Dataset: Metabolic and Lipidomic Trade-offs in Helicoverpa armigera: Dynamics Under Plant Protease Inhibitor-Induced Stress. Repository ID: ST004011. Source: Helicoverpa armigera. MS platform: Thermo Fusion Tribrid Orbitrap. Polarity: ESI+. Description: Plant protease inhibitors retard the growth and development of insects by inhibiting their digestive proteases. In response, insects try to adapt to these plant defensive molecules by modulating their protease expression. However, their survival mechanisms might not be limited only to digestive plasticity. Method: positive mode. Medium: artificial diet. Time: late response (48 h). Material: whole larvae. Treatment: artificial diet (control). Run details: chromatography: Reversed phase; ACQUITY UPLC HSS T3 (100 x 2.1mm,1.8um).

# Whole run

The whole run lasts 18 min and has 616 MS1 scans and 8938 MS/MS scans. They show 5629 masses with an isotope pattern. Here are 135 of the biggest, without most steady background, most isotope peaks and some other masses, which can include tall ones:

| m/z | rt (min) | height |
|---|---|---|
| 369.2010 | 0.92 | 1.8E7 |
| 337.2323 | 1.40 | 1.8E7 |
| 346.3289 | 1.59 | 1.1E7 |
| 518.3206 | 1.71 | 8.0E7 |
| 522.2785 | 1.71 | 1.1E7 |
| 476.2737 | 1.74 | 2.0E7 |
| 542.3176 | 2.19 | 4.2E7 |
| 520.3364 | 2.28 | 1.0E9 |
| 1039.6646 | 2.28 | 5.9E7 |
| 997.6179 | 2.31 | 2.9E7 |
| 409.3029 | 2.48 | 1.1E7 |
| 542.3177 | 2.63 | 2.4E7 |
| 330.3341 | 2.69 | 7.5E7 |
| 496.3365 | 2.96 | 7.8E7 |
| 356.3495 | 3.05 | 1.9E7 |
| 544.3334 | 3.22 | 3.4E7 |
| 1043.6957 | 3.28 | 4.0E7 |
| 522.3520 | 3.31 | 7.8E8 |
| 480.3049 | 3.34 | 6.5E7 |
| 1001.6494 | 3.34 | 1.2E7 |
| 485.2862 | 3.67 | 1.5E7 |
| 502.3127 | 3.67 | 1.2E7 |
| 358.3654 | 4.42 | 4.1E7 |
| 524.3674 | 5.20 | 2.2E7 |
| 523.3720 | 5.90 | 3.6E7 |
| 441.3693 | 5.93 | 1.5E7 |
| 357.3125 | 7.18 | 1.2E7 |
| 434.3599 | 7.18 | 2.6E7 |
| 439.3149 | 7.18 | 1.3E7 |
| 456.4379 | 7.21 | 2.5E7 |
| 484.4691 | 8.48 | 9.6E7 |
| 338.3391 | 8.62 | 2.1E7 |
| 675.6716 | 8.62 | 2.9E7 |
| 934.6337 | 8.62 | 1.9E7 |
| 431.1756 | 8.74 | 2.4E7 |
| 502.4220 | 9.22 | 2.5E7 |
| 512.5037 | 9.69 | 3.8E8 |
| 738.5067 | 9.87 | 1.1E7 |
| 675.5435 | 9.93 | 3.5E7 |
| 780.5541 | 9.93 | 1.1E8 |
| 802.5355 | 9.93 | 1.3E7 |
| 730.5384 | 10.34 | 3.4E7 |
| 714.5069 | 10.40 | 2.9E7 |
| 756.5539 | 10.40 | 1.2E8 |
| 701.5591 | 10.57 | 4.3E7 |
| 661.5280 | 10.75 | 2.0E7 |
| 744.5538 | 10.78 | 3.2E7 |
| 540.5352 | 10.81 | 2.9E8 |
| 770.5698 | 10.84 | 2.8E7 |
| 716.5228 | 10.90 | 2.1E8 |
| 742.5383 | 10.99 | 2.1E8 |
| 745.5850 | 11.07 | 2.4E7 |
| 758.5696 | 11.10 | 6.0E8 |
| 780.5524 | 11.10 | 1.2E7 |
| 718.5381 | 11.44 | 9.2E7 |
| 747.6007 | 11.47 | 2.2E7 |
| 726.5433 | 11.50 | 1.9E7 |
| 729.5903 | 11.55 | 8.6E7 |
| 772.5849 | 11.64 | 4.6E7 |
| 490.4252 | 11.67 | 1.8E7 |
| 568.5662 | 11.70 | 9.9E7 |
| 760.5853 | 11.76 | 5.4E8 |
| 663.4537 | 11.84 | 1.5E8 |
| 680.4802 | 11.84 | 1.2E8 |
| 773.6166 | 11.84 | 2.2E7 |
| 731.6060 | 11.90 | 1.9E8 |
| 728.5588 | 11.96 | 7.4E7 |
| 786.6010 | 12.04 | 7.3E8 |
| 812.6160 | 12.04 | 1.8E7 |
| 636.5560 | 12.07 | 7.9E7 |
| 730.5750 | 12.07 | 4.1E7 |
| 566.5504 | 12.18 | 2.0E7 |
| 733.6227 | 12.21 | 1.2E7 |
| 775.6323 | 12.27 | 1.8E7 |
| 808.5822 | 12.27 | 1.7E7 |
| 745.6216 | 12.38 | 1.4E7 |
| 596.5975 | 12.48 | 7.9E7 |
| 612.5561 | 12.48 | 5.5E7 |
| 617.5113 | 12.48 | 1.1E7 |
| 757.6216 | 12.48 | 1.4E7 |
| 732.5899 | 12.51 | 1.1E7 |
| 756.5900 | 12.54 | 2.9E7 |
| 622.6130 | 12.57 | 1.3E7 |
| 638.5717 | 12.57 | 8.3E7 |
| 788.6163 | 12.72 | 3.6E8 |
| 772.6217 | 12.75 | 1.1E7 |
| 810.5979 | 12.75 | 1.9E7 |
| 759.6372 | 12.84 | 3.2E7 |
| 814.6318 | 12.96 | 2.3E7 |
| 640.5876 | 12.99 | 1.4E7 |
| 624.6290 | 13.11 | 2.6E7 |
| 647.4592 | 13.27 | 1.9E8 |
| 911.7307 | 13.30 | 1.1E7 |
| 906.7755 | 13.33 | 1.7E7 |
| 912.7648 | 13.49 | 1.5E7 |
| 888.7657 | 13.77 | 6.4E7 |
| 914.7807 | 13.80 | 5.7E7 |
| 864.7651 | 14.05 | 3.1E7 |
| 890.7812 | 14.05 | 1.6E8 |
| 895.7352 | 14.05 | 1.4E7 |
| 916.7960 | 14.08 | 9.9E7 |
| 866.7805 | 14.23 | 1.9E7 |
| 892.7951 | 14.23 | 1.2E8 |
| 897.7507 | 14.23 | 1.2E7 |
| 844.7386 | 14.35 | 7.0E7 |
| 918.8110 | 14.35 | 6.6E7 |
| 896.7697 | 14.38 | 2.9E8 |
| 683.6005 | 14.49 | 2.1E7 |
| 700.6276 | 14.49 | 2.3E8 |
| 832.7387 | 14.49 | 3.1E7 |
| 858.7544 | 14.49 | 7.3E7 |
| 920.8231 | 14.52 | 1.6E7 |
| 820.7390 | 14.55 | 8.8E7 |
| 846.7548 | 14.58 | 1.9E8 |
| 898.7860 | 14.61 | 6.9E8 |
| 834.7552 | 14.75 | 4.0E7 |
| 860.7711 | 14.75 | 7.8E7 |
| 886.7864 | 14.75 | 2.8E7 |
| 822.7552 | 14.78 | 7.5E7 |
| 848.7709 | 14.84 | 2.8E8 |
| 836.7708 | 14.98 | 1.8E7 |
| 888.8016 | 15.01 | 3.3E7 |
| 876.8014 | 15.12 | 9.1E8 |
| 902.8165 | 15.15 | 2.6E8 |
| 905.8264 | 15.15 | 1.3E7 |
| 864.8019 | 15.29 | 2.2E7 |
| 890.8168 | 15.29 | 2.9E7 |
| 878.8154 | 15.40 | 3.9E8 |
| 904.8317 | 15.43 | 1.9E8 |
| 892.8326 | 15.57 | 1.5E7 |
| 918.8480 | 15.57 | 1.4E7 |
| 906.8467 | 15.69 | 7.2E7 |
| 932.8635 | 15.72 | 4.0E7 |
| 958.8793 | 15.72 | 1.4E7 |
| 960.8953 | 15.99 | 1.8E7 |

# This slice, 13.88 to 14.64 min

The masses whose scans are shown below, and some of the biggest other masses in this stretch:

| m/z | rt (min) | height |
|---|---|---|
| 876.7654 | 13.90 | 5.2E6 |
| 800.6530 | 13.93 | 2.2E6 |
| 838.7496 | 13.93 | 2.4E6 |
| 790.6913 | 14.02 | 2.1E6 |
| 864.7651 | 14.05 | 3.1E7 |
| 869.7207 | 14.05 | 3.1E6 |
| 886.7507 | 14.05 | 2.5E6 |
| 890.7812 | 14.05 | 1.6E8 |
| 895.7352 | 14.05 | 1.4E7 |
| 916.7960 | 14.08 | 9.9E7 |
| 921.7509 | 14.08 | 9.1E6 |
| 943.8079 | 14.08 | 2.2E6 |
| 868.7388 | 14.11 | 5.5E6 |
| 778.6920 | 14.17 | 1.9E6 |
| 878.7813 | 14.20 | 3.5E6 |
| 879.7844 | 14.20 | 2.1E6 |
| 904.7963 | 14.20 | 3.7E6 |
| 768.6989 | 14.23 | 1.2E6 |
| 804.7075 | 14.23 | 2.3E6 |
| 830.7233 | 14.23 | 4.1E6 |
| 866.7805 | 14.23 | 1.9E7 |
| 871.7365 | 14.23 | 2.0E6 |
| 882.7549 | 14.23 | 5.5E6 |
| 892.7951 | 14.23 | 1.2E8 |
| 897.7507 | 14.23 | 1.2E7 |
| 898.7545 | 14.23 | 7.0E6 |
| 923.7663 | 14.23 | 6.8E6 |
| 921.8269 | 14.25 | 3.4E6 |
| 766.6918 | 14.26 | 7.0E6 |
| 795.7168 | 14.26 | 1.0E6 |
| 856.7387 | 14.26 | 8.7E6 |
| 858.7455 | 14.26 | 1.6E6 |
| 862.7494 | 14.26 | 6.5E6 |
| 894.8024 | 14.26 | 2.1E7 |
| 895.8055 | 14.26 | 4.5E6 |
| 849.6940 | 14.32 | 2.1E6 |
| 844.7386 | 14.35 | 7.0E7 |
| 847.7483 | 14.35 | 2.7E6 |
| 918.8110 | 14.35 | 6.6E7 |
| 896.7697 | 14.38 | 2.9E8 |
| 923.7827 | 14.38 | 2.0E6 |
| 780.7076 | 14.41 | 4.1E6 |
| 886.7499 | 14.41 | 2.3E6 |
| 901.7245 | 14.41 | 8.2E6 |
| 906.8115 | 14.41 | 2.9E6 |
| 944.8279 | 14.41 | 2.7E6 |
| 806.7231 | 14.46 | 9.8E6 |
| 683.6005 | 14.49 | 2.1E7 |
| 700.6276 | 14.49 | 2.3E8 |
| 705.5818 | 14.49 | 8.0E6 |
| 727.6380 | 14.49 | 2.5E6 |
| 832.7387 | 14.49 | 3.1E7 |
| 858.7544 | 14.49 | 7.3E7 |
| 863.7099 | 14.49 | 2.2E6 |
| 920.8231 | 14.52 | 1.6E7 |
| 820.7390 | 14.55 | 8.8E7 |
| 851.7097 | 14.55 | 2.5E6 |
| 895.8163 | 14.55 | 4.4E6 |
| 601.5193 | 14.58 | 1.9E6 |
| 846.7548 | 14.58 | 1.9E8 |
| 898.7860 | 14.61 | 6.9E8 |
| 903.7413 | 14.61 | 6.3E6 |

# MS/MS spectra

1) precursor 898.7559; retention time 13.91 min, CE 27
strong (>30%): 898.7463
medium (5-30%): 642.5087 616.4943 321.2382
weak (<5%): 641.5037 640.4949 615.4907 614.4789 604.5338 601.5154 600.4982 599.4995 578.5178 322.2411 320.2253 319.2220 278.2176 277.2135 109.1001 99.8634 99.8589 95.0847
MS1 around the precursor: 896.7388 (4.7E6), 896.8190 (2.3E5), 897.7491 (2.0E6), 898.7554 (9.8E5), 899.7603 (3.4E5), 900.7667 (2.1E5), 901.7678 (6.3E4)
Best ion formula, uncertain: C55H102NaO7+. The selected precursor is its M+1 isotope peak.

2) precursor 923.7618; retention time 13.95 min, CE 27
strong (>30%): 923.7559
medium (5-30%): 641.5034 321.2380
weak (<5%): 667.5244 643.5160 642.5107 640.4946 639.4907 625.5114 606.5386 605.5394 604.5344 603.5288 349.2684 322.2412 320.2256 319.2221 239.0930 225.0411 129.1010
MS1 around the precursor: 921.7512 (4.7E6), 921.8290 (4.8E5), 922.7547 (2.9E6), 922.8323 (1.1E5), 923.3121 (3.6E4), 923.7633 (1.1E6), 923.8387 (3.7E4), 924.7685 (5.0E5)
Likely formula C57H104O7 ([M+Na]+, ion C57H104NaO7+). (p = 0.91). Likely class: Glycerolipids. This scan alone may not settle the call.
Peak assignments:
- m/z 923.7559 precursor
- m/z 667.5244 C41H72NaO5+
- m/z 641.5034 C39H70NaO5+
- m/z 639.4907 C39H68NaO5+
- m/z 605.5394 C37H74NaO4+
- m/z 349.2684 C20H38NaO3+

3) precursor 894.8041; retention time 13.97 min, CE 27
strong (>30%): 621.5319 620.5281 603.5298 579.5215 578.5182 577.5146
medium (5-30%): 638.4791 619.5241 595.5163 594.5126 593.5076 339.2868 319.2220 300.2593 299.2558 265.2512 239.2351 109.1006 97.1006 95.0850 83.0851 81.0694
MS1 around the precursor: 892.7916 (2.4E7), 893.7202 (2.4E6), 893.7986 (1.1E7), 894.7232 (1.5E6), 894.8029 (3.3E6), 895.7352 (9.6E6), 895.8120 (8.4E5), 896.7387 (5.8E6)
Best ion formula, uncertain: C55H106NO7+. The selected precursor is its M+2 isotope peak. (p = 0.65)

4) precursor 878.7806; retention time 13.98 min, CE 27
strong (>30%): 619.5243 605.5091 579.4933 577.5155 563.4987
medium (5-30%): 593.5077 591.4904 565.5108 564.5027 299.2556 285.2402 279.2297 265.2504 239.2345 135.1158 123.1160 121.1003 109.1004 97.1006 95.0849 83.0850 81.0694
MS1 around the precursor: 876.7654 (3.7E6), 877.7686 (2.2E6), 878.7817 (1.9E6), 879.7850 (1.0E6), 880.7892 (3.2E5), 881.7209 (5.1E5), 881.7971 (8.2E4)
Likely formula C54H100O7 ([M+NH4]+, ion C54H104NO7+). This scan alone may not settle the call. (p = 0.84).
Peak assignments:
- m/z 619.5243 C39H71O5+
- m/z 605.5091 C38H69O5+
- m/z 593.5077 C37H69O5+
- m/z 591.4904 C37H67O5+
- m/z 579.4933 C36H67O5+
- m/z 577.5155 C37H69O4+
- m/z 565.5108 C36H69O4+
- m/z 563.4987 C36H67O4+
- m/z 299.2556 C18H35O3+
- m/z 285.2402 C17H33O3+
- m/z 279.2297 C18H31O2+
- m/z 265.2504 C18H33O+
- m/z 239.2345 C16H31O+
- m/z 135.1158 C10H15+
- m/z 123.1160 C9H15+
- m/z 121.1003 C9H13+
- m/z 109.1004 C8H13+
- m/z 97.1006 C7H13+
- m/z 95.0849 C7H11+
- m/z 83.0850 C6H11+
- m/z 81.0694 C6H9+

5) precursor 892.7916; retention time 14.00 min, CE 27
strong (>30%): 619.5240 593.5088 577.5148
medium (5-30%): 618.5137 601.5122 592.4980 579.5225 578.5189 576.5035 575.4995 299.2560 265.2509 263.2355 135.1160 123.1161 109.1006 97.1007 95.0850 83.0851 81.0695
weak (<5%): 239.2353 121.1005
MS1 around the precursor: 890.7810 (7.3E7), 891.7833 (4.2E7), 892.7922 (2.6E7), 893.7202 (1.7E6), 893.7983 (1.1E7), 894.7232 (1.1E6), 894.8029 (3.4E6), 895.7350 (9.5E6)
Best ion formula, uncertain: C55H104NO7+.

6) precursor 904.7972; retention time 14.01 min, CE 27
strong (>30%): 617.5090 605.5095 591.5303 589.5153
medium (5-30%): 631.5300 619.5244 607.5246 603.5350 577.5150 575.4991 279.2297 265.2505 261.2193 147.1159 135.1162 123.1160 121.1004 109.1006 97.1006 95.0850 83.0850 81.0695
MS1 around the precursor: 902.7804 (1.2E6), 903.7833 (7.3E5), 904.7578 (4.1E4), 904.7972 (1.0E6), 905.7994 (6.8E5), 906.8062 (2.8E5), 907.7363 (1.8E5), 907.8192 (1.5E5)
Likely formula C56H102O7 ([M+NH4]+, ion C56H106NO7+). (p = 0.90). Likely class: Glycerolipids. This scan alone may not settle the call.
Peak assignments:
- m/z 631.5300 C40H71O5+
- m/z 619.5244 C39H71O5+
- m/z 617.5090 C39H69O5+
- m/z 607.5246 C38H71O5+
- m/z 605.5095 C38H69O5+
- m/z 603.5350 C39H71O4+
- m/z 591.5303 C38H71O4+
- m/z 589.5153 C38H69O4+
- m/z 577.5150 C37H69O4+
- m/z 575.4991 C37H67O4+
- m/z 279.2297 C18H31O2+
- m/z 265.2505 C18H33O+
- m/z 261.2193 C18H29O+
- m/z 147.1159 C11H15+
- m/z 135.1162 C10H15+
- m/z 123.1160 C9H15+
- m/z 121.1004 C9H13+
- m/z 109.1006 C8H13+
- m/z 97.1006 C7H13+
- m/z 95.0850 C7H11+
- m/z 83.0850 C6H11+
- m/z 81.0695 C6H9+

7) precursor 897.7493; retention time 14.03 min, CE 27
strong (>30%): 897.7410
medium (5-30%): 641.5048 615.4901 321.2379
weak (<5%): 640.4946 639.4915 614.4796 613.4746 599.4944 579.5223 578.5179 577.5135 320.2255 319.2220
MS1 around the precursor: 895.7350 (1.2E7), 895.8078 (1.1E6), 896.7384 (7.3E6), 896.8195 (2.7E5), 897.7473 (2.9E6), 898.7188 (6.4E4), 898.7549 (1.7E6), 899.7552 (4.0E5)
Best ion formula, uncertain: C55H102NaO7+.
Peak assignments:
- m/z 897.7410 precursor
- m/z 641.5048 C39H70NaO5+
- m/z 639.4915 C39H68NaO5+
- m/z 613.4746 C37H66NaO5+

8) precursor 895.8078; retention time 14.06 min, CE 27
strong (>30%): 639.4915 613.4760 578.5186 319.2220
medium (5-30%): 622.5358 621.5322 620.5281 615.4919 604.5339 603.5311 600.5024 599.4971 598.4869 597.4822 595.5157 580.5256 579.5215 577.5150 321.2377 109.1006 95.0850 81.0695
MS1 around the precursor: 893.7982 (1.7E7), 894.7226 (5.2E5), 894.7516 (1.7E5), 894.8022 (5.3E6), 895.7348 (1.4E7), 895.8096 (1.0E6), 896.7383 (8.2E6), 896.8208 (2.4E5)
Best ion formula, uncertain: C54H107N2O7+. Another ion of the same compound would help confirm this. (p = 0.78) The spectrum may be mixed.
Peak assignments:
- m/z 622.5358 C38H72NO5+
- m/z 621.5322 C34H73N2O7+
- m/z 615.4919 C34H67N2O7+
- m/z 613.4760 C34H65N2O7+
- m/z 603.5311 C34H71N2O6+
- m/z 599.4971 C34H67N2O6+
- m/z 597.4822 C34H65N2O6+
- m/z 319.2220 C15H31N2O5+
- m/z 109.1006 C8H13+
- m/z 95.0850 C7H11+
- m/z 81.0695 C6H9+

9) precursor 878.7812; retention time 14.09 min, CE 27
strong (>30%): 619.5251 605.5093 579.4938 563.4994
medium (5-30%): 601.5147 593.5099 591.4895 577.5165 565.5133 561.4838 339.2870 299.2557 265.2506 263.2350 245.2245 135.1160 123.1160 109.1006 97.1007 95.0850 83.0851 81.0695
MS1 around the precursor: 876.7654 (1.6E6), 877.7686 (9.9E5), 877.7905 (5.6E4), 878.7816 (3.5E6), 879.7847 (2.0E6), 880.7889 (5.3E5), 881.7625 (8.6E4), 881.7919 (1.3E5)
Likely formula C54H100O7 ([M+NH4]+, ion C54H104NO7+). (p = 0.90).
Peak assignments:
- m/z 619.5251 C39H71O5+
- m/z 605.5093 C38H69O5+
- m/z 593.5099 C37H69O5+
- m/z 591.4895 C37H67O5+
- m/z 579.4938 C36H67O5+
- m/z 577.5165 C37H69O4+
- m/z 565.5133 C36H69O4+
- m/z 563.4994 C36H67O4+
- m/z 561.4838 C36H65O4+
- m/z 339.2870 C21H39O3+
- m/z 299.2557 C18H35O3+
- m/z 265.2506 C18H33O+
- m/z 263.2350 C18H31O+
- m/z 245.2245 C18H29+
- m/z 135.1160 C10H15+
- m/z 123.1160 C9H15+
- m/z 109.1006 C8H13+
- m/z 97.1007 C7H13+
- m/z 95.0850 C7H11+
- m/z 83.0851 C6H11+
- m/z 81.0695 C6H9+

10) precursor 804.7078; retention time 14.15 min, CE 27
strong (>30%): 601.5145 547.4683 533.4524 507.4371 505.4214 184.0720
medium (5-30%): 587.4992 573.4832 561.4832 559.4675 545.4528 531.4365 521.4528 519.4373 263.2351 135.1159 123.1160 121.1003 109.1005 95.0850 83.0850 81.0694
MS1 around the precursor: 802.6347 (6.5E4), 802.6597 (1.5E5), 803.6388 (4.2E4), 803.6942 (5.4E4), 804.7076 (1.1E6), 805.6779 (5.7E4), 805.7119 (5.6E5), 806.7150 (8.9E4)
[M+NH4]+ of TG 47:3, C50H90O6 (rule-based lipid annotation).
Peak assignments:
- m/z 601.5145 C39H69O4+
- m/z 587.4992 C38H67O4+
- m/z 573.4832 C37H65O4+
- m/z 561.4832 C36H65O4+
- m/z 559.4675 C36H63O4+
- m/z 547.4683 C35H63O4+
- m/z 545.4528 C35H61O4+
- m/z 533.4524 C34H61O4+
- m/z 531.4365 C34H59O4+
- m/z 521.4528 C33H61O4+
- m/z 519.4373 C33H59O4+
- m/z 507.4371 C32H59O4+
- m/z 505.4214 C32H57O4+
- m/z 263.2351 C18H31O+
- m/z 135.1159 C10H15+
- m/z 123.1160 C9H15+
- m/z 121.1003 C9H13+
- m/z 109.1005 C8H13+
- m/z 95.0850 C7H11+
- m/z 83.0850 C6H11+
- m/z 81.0694 C6H9+

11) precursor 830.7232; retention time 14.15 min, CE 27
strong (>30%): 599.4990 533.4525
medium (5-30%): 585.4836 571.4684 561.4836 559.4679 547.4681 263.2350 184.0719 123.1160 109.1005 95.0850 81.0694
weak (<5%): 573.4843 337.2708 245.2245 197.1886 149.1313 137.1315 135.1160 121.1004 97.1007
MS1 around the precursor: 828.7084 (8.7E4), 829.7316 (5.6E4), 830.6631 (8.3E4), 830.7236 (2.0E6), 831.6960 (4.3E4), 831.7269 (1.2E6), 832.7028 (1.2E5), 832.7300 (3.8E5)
Lipid: TG 49:4 (C52H92O6, [M+NH4]+).
Peak assignments:
- m/z 599.4990 C39H67O4+
- m/z 585.4836 C38H65O4+
- m/z 573.4843 C37H65O4+
- m/z 571.4684 C37H63O4+
- m/z 561.4836 C36H65O4+
- m/z 559.4679 C36H63O4+
- m/z 547.4681 C35H63O4+
- m/z 533.4525 C34H61O4+
- m/z 263.2350 C18H31O+
- m/z 123.1160 C9H15+
- m/z 121.1004 C9H13+
- m/z 109.1005 C8H13+
- m/z 95.0850 C7H11+
- m/z 81.0694 C6H9+

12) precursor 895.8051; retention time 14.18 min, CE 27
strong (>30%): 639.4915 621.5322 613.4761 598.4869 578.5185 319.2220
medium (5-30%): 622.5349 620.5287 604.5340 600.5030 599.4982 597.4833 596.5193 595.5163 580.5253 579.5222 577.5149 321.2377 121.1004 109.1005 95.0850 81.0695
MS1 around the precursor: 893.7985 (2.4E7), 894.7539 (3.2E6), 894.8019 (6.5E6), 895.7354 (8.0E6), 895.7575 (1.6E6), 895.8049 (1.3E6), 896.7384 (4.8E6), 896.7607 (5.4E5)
Best ion formula, uncertain: C54H107N2O7+. Another ion of the same compound would help confirm this. (p = 0.82) The spectrum may be mixed.
Peak assignments:
- m/z 622.5349 C38H72NO5+
- m/z 621.5322 C34H73N2O7+
- m/z 613.4761 C34H65N2O7+
- m/z 599.4982 C34H67N2O6+
- m/z 597.4833 C34H65N2O6+
- m/z 596.5193 C36H70NO5+
- m/z 580.5253 C36H70NO4+
- m/z 121.1004 C9H13+
- m/z 109.1005 C8H13+
- m/z 95.0850 C7H11+
- m/z 81.0695 C6H9+

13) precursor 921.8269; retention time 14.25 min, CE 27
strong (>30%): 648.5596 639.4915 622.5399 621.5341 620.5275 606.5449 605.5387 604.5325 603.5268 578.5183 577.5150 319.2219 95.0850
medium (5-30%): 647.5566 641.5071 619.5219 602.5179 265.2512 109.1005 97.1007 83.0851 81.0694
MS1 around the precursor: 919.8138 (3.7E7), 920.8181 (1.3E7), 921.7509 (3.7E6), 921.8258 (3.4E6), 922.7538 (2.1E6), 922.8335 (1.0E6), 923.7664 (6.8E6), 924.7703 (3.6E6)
Best ion formula, uncertain: C56H109N2O7+. Another ion of the same compound would help confirm this. (p = 0.88) The spectrum may be mixed.
Peak assignments:
- m/z 641.5071 C36H69N2O7+
- m/z 639.4915 C36H67N2O7+
- m/z 622.5399 C38H72NO5+
- m/z 621.5341 C34H73N2O7+
- m/z 606.5449 C38H72NO4+
- m/z 605.5387 C34H73N2O6+
- m/z 319.2219 C15H31N2O5+
- m/z 265.2512 C18H33O+
- m/z 109.1005 C8H13+
- m/z 97.1007 C7H13+
- m/z 95.0850 C7H11+
- m/z 83.0851 C6H11+
- m/z 81.0694 C6H9+

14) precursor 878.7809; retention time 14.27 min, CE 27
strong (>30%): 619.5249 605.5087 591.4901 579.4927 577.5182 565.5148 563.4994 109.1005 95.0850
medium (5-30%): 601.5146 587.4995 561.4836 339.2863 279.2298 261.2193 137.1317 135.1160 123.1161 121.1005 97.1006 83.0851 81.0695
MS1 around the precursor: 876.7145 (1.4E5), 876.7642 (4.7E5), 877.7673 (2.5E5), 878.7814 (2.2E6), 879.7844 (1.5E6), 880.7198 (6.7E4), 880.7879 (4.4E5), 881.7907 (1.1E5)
Likely formula C54H100O7 ([M+NH4]+, ion C54H104NO7+). (p = 0.90).
Peak assignments:
- m/z 619.5249 C39H71O5+
- m/z 605.5087 C38H69O5+
- m/z 591.4901 C37H67O5+
- m/z 579.4927 C36H67O5+
- m/z 577.5182 C37H69O4+
- m/z 565.5148 C36H69O4+
- m/z 563.4994 C36H67O4+
- m/z 561.4836 C36H65O4+
- m/z 339.2863 C21H39O3+
- m/z 279.2298 C18H31O2+
- m/z 261.2193 C18H29O+
- m/z 137.1317 C10H17+
- m/z 135.1160 C10H15+
- m/z 123.1161 C9H15+
- m/z 121.1005 C9H13+
- m/z 109.1005 C8H13+
- m/z 97.1006 C7H13+
- m/z 95.0850 C7H11+
- m/z 83.0851 C6H11+
- m/z 81.0695 C6H9+

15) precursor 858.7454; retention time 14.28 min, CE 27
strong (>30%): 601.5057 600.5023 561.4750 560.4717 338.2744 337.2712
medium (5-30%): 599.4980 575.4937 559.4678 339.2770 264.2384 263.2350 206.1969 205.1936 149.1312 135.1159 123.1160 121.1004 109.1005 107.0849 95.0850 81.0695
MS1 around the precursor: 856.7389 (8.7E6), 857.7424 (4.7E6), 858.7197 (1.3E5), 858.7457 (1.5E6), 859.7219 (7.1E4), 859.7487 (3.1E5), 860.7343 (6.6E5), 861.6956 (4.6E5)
Best ion formula, uncertain: C54H98NO6+. (p = 0.90) Likely class: Glycerolipids. The selected precursor is its M+2 isotope peak.

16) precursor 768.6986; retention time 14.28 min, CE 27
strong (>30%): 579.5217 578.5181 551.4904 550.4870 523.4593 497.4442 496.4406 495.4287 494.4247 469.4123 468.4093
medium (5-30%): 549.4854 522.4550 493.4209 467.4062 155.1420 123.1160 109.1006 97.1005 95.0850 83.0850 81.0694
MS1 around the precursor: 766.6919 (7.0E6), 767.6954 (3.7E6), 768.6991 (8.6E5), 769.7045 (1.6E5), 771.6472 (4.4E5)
Best ion formula, uncertain: C47H92NO6+. The selected precursor is its M+2 isotope peak. (p = 0.80)

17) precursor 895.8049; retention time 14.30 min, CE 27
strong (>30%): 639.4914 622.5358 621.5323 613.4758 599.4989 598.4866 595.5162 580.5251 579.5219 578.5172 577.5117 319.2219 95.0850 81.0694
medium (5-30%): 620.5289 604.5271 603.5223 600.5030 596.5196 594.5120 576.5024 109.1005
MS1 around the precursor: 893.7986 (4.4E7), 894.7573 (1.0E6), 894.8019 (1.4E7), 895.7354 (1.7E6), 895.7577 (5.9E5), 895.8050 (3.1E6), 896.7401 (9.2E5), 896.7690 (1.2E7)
Best ion formula, uncertain: C54H107N2O7+. Another ion of the same compound would help confirm this. (p = 0.79).
Peak assignments:
- m/z 622.5358 C38H72NO5+
- m/z 621.5323 C34H73N2O7+
- m/z 613.4758 C34H65N2O7+
- m/z 603.5223 C34H71N2O6+
- m/z 599.4989 C34H67N2O6+
- m/z 596.5196 C36H70NO5+
- m/z 580.5251 C36H70NO4+
- m/z 319.2219 C15H31N2O5+
- m/z 109.1005 C8H13+
- m/z 95.0850 C7H11+
- m/z 81.0694 C6H9+

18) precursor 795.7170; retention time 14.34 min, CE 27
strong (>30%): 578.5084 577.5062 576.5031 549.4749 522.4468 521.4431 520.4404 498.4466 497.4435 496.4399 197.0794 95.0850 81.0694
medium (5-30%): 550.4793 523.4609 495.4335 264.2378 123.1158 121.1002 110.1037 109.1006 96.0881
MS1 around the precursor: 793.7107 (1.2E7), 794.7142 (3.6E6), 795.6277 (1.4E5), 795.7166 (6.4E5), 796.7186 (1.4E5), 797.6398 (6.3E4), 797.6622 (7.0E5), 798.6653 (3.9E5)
Ion formula C48H95N2O6+; adduct and structure open. Another ion of the same compound would help confirm this. (p = 0.95).
Peak assignments:
- m/z 578.5084 C36H68NO4+
- m/z 550.4793 C34H64NO4+
- m/z 522.4468 C32H60NO4+
- m/z 498.4466 C30H60NO4+
- m/z 495.4335 C31H59O4+
- m/z 197.0794 C10H13O4+
- m/z 123.1158 C9H15+
- m/z 121.1002 C9H13+
- m/z 109.1006 C8H13+
- m/z 95.0850 C7H11+
- m/z 81.0694 C6H9+

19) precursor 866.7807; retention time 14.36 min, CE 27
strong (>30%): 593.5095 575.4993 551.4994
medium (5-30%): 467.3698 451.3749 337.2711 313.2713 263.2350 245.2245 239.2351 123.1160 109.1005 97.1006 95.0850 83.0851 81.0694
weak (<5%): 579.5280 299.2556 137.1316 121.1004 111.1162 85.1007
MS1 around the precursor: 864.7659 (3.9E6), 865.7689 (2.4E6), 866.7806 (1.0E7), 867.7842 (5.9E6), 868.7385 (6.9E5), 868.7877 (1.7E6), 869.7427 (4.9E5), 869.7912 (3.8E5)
Ion formula C53H104NO7+; adduct and structure open. (p = 0.96). Likely class: Glycerolipids.
Peak assignments:
- m/z 593.5095 C37H69O5+
- m/z 579.5280 C37H71O4+
- m/z 551.4994 C35H67O4+
- m/z 467.3698 C28H51O5+
- m/z 451.3749 C28H51O4+
- m/z 337.2711 C21H37O3+
- m/z 313.2713 C19H37O3+
- m/z 299.2556 C18H35O3+
- m/z 263.2350 C18H31O+
- m/z 245.2245 C18H29+
- m/z 239.2351 C16H31O+
- m/z 137.1316 C10H17+
- m/z 123.1160 C9H15+
- m/z 121.1004 C9H13+
- m/z 109.1005 C8H13+
- m/z 97.1006 C7H13+
- m/z 95.0850 C7H11+
- m/z 83.0851 C6H11+
- m/z 81.0694 C6H9+

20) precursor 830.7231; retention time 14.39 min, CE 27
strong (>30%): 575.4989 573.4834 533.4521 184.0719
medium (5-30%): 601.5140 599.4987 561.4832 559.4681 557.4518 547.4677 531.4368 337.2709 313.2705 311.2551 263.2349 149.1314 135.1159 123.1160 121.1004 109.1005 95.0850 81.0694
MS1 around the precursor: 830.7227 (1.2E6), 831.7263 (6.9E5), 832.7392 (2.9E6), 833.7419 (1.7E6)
Lipid: TG 49:4 (C52H92O6, [M+NH4]+).
Peak assignments:
- m/z 601.5140 C39H69O4+
- m/z 599.4987 C39H67O4+
- m/z 575.4989 C37H67O4+
- m/z 573.4834 C37H65O4+
- m/z 561.4832 C36H65O4+
- m/z 559.4681 C36H63O4+
- m/z 557.4518 C36H61O4+
- m/z 547.4677 C35H63O4+
- m/z 533.4521 C34H61O4+
- m/z 531.4368 C34H59O4+
- m/z 337.2709 C21H37O3+
- m/z 313.2705 C19H37O3+
- m/z 311.2551 C19H35O3+
- m/z 263.2349 C18H31O+
- m/z 149.1314 C11H17+
- m/z 135.1159 C10H15+
- m/z 123.1160 C9H15+
- m/z 121.1004 C9H13+
- m/z 109.1005 C8H13+
- m/z 95.0850 C7H11+
- m/z 81.0694 C6H9+

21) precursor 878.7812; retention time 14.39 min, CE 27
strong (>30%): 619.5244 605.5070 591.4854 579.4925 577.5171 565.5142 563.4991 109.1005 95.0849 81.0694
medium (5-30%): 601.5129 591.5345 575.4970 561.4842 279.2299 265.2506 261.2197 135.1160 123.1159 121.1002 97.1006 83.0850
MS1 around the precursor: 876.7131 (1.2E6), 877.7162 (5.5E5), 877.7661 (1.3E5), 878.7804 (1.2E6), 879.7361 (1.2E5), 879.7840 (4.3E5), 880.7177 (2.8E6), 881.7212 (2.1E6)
Ion formula C54H104NO7+; adduct and structure open. (p = 0.90). Likely class: Glycerolipids.
Peak assignments:
- m/z 619.5244 C39H71O5+
- m/z 605.5070 C38H69O5+
- m/z 591.5345 C38H71O4+
- m/z 579.4925 C36H67O5+
- m/z 577.5171 C37H69O4+
- m/z 575.4970 C37H67O4+
- m/z 565.5142 C36H69O4+
- m/z 563.4991 C36H67O4+
- m/z 561.4842 C36H65O4+
- m/z 279.2299 C18H31O2+
- m/z 265.2506 C18H33O+
- m/z 261.2197 C18H29O+
- m/z 135.1160 C10H15+
- m/z 123.1159 C9H15+
- m/z 121.1002 C9H13+
- m/z 109.1005 C8H13+
- m/z 97.1006 C7H13+
- m/z 95.0849 C7H11+
- m/z 83.0850 C6H11+
- m/z 81.0694 C6H9+

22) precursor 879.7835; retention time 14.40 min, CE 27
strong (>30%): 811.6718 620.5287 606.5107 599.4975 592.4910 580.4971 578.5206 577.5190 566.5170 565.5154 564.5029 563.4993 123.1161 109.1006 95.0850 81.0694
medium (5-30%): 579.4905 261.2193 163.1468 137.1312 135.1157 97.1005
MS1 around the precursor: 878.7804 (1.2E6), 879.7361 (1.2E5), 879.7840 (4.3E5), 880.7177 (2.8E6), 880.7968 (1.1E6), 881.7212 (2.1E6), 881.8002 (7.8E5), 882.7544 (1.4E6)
Best ion formula, uncertain: C53H103N2O7+. Another ion of the same compound would help confirm this. (p = 0.87).
Peak assignments:
- m/z 606.5107 C37H68NO5+
- m/z 599.4975 C34H67N2O6+
- m/z 592.4910 C36H66NO5+
- m/z 577.5190 C37H69O4+
- m/z 565.5154 C36H69O4+
- m/z 261.2193 C18H29O+
- m/z 163.1468 C12H19+
- m/z 137.1312 C10H17+
- m/z 135.1157 C10H15+
- m/z 123.1161 C9H15+
- m/z 109.1006 C8H13+
- m/z 97.1005 C7H13+
- m/z 95.0850 C7H11+
- m/z 81.0694 C6H9+

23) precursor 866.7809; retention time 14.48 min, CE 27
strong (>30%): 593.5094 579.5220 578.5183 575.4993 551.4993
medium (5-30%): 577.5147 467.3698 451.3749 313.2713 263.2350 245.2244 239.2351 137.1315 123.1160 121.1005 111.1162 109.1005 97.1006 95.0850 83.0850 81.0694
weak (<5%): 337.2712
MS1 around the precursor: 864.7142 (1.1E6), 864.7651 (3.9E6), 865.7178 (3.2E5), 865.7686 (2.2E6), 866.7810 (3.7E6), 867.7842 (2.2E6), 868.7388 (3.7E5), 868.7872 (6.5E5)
Ion formula C53H104NO7+; adduct and structure open. (p = 0.94). Likely class: Glycerolipids.
Peak assignments:
- m/z 593.5094 C37H69O5+
- m/z 577.5147 C37H69O4+
- m/z 551.4993 C35H67O4+
- m/z 467.3698 C28H51O5+
- m/z 451.3749 C28H51O4+
- m/z 337.2712 C21H37O3+
- m/z 313.2713 C19H37O3+
- m/z 263.2350 C18H31O+
- m/z 245.2244 C18H29+
- m/z 239.2351 C16H31O+
- m/z 137.1315 C10H17+
- m/z 123.1160 C9H15+
- m/z 121.1005 C9H13+
- m/z 111.1162 C8H15+
- m/z 109.1005 C8H13+
- m/z 97.1006 C7H13+
- m/z 95.0850 C7H11+
- m/z 83.0850 C6H11+
- m/z 81.0694 C6H9+

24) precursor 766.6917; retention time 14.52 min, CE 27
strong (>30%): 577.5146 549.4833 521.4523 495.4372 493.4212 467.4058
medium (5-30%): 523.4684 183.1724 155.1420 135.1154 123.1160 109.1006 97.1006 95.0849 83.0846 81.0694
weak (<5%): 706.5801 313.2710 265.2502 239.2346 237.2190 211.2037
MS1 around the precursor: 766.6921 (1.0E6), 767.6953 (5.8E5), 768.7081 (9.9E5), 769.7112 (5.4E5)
triacylglycerol; TG 44:1; C47H88O6; [M+NH4]+.
Peak assignments:
- m/z 577.5146 C37H69O4+ (loss of C10H23NO2)
- m/z 549.4833 C35H65O4+
- m/z 523.4684 C33H63O4+
- m/z 521.4523 C33H61O4+
- m/z 495.4372 C31H59O4+
- m/z 493.4212 C31H57O4+
- m/z 467.4058 C29H55O4+
- m/z 313.2710 C19H37O3+
- m/z 265.2502 C18H33O+
- m/z 239.2346 C16H31O+
- m/z 237.2190 C16H29O+
- m/z 211.2037 C14H27O+
- m/z 183.1724 C12H23O+
- m/z 155.1420 C10H19O+
- m/z 135.1154 C10H15+
- m/z 123.1160 C9H15+
- m/z 109.1006 C8H13+
- m/z 97.1006 C7H13+
- m/z 95.0849 C7H11+
- m/z 83.0846 C6H11+
- m/z 81.0694 C6H9+

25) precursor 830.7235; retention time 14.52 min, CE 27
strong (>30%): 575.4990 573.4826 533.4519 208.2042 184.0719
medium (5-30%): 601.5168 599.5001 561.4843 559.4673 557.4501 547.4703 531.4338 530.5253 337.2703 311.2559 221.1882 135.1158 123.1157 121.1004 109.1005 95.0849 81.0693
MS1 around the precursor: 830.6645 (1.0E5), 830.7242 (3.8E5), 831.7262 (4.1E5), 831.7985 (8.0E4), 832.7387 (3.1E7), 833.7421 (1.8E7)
Level 4: C52H96NO6+.
Peak assignments:
- m/z 601.5168 C39H69O4+
- m/z 599.5001 C39H67O4+
- m/z 575.4990 C37H67O4+
- m/z 573.4826 C37H65O4+
- m/z 561.4843 C36H65O4+
- m/z 559.4673 C36H63O4+
- m/z 557.4501 C36H61O4+
- m/z 547.4703 C35H63O4+
- m/z 533.4519 C34H61O4+
- m/z 531.4338 C34H59O4+
- m/z 530.5253 C36H68NO+
- m/z 337.2703 C21H37O3+
- m/z 311.2559 C19H35O3+
- m/z 221.1882 C15H25O+
- m/z 208.2042 C14H26N+
- m/z 135.1158 C10H15+
- m/z 123.1157 C9H15+
- m/z 121.1004 C9H13+
- m/z 109.1005 C8H13+
- m/z 95.0849 C7H11+
- m/z 81.0693 C6H9+

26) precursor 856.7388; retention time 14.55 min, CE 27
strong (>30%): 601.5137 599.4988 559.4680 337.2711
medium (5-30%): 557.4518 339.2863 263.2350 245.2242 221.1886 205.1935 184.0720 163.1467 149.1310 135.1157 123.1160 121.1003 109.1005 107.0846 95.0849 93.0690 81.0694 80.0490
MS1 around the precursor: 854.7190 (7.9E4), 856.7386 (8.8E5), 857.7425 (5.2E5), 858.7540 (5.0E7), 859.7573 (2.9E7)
Lipid: TG 51:5 (C54H94O6, [M+NH4]+).
Peak assignments:
- m/z 601.5137 C39H69O4+
- m/z 599.4988 C39H67O4+
- m/z 559.4680 C36H63O4+
- m/z 557.4518 C36H61O4+
- m/z 339.2863 C21H39O3+
- m/z 337.2711 C21H37O3+
- m/z 263.2350 C18H31O+
- m/z 245.2242 C18H29+
- m/z 221.1886 C15H25O+
- m/z 205.1935 C15H25+
- m/z 163.1467 C12H19+
- m/z 149.1310 C11H17+
- m/z 135.1157 C10H15+
- m/z 123.1160 C9H15+
- m/z 121.1003 C9H13+
- m/z 109.1005 C8H13+
- m/z 107.0846 C8H11+
- m/z 95.0849 C7H11+
- m/z 93.0690 C7H9+
- m/z 81.0694 C6H9+
- m/z 80.0490 C5H6N+

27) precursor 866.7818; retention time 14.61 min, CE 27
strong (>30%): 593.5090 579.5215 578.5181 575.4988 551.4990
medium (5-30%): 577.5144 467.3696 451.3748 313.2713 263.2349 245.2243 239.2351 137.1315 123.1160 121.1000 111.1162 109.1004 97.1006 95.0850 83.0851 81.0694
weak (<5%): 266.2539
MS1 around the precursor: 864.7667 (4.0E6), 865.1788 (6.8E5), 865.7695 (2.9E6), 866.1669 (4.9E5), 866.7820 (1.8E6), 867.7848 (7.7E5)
Ion formula C53H104NO7+; adduct and structure open. (p = 0.94). Likely class: Glycerolipids.
Peak assignments:
- m/z 593.5090 C37H69O5+
- m/z 577.5144 C37H69O4+
- m/z 551.4990 C35H67O4+
- m/z 467.3696 C28H51O5+
- m/z 451.3748 C28H51O4+
- m/z 313.2713 C19H37O3+
- m/z 263.2349 C18H31O+
- m/z 245.2243 C18H29+
- m/z 239.2351 C16H31O+
- m/z 137.1315 C10H17+
- m/z 123.1160 C9H15+
- m/z 121.1000 C9H13+
- m/z 111.1162 C8H15+
- m/z 109.1004 C8H13+
- m/z 97.1006 C7H13+
- m/z 95.0850 C7H11+
- m/z 83.0851 C6H11+
- m/z 81.0694 C6H9+

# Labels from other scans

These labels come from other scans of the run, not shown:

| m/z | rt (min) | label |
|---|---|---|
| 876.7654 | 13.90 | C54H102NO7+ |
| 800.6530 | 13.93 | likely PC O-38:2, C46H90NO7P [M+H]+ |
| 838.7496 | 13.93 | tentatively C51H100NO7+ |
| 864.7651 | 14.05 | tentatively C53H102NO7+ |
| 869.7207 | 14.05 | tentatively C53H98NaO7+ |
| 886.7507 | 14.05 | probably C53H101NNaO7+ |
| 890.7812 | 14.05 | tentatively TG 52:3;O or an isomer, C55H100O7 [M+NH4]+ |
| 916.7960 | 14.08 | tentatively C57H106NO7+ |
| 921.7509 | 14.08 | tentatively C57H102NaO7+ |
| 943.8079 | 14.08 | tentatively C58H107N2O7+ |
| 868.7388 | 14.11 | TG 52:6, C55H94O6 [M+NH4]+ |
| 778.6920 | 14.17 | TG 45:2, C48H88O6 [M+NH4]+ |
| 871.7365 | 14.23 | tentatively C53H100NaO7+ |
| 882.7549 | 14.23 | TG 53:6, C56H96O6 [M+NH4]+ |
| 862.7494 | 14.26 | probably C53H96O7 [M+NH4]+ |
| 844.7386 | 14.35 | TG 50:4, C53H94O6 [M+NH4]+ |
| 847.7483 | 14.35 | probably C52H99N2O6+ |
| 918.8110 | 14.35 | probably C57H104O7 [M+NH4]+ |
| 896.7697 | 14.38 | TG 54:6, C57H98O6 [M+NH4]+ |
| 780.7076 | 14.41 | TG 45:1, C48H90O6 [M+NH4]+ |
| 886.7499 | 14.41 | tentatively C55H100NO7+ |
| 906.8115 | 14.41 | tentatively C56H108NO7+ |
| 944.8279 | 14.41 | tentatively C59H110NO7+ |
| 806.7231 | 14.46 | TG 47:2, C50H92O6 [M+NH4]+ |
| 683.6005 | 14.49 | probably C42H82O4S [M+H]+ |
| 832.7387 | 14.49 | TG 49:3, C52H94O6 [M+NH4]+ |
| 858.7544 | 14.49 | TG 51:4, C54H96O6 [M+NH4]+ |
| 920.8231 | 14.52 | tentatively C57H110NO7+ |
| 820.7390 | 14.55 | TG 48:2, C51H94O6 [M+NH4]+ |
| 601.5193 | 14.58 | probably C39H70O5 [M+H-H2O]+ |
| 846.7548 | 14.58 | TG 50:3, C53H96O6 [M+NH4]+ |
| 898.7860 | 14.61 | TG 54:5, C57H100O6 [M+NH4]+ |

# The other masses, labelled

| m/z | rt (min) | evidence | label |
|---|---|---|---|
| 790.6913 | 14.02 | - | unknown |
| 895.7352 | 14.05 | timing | probably [M+Na]+ of the molecule that gives 890.7812 (tentatively TG 52:3;O or an isomer) |
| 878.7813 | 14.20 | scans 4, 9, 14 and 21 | probably C54H100O7 [M+NH4]+ |
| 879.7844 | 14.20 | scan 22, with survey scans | probably an isotope peak of 878.7813, and not the ion that its scan alone suggests |
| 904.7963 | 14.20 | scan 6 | probably C56H102O7 [M+NH4]+ |
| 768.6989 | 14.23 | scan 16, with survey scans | probably an isotope peak of 766.6918 |
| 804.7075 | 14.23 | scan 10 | TG 47:3, C50H90O6 [M+NH4]+ |
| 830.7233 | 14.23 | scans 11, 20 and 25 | TG 49:4, C52H92O6 [M+NH4]+ |
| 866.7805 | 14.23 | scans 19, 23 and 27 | C53H104NO7+ |
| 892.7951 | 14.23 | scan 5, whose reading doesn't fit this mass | unknown |
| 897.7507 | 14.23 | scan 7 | tentatively C55H102NaO7+ |
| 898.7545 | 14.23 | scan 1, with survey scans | probably an isotope peak of 897.7507 |
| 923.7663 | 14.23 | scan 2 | probably C57H104O7 [M+Na]+ |
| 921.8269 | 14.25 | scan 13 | tentatively C56H109N2O7+ (the spectrum may be mixed) |
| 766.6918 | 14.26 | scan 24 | TG 44:1, C47H88O6 [M+NH4]+ |
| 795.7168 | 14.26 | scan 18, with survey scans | probably an isotope peak of 792.7072, and not the ion that its scan alone suggests |
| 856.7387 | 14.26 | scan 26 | TG 51:5, C54H94O6 [M+NH4]+ |
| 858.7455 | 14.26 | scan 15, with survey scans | probably an isotope peak of 856.7387 |
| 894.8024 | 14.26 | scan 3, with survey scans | probably an isotope peak of 892.7951 |
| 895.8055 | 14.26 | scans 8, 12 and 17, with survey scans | probably an isotope peak of 892.7951, and not the ion that its scan alone suggests |
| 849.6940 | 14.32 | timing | probably [M+Na]+ of the molecule that gives 844.7386 (TG 50:4) |
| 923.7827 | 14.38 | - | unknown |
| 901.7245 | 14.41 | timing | probably [M+Na]+ of the molecule that gives 896.7697 (TG 54:6) |
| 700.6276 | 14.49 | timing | probably [M+NH4]+ of the molecule that gives 683.6005 (C42H82O4S) |
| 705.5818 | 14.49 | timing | probably [M+Na]+ of the molecule that gives 683.6005 (C42H82O4S) |
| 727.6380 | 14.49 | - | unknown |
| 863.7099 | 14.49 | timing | probably [M+Na]+ of the molecule that gives 858.7544 (TG 51:4) |
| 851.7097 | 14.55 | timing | probably [M+Na]+ of the molecule that gives 846.7548 (TG 50:3) |
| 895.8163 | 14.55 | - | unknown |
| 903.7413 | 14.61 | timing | probably [M+Na]+ of the molecule that gives 898.7860 (TG 54:5) |

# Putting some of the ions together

- At 14.05 min, 2 masses probably come from one molecule, tentatively TG 52:3;O or an isomer (C55H100O7): 890.7812 [M+NH4]+ and 895.7352 [M+Na]+.
- At 14.35 min, 2 masses probably come from one molecule, TG 50:4 (C53H94O6): 844.7386 [M+NH4]+ and 849.6940 [M+Na]+.
- At 14.38 min, 2 masses probably come from one molecule, TG 54:6 (C57H98O6): 896.7697 [M+NH4]+ and 901.7245 [M+Na]+.
- At 14.49 min, 2 masses probably come from one molecule, TG 51:4 (C54H96O6): 858.7544 [M+NH4]+ and 863.7099 [M+Na]+.
- At 14.49 min, 3 masses probably come from one molecule, C42H82O4S: 683.6005 [M+H]+, 705.5818 [M+Na]+ and 700.6276 [M+NH4]+.
- At 14.58 min, 2 masses probably come from one molecule, TG 50:3 (C53H96O6): 846.7548 [M+NH4]+ and 851.7097 [M+Na]+.
- At 14.61 min, 2 masses probably come from one molecule, TG 54:5 (C57H100O6): 898.7860 [M+NH4]+ and 903.7413 [M+Na]+.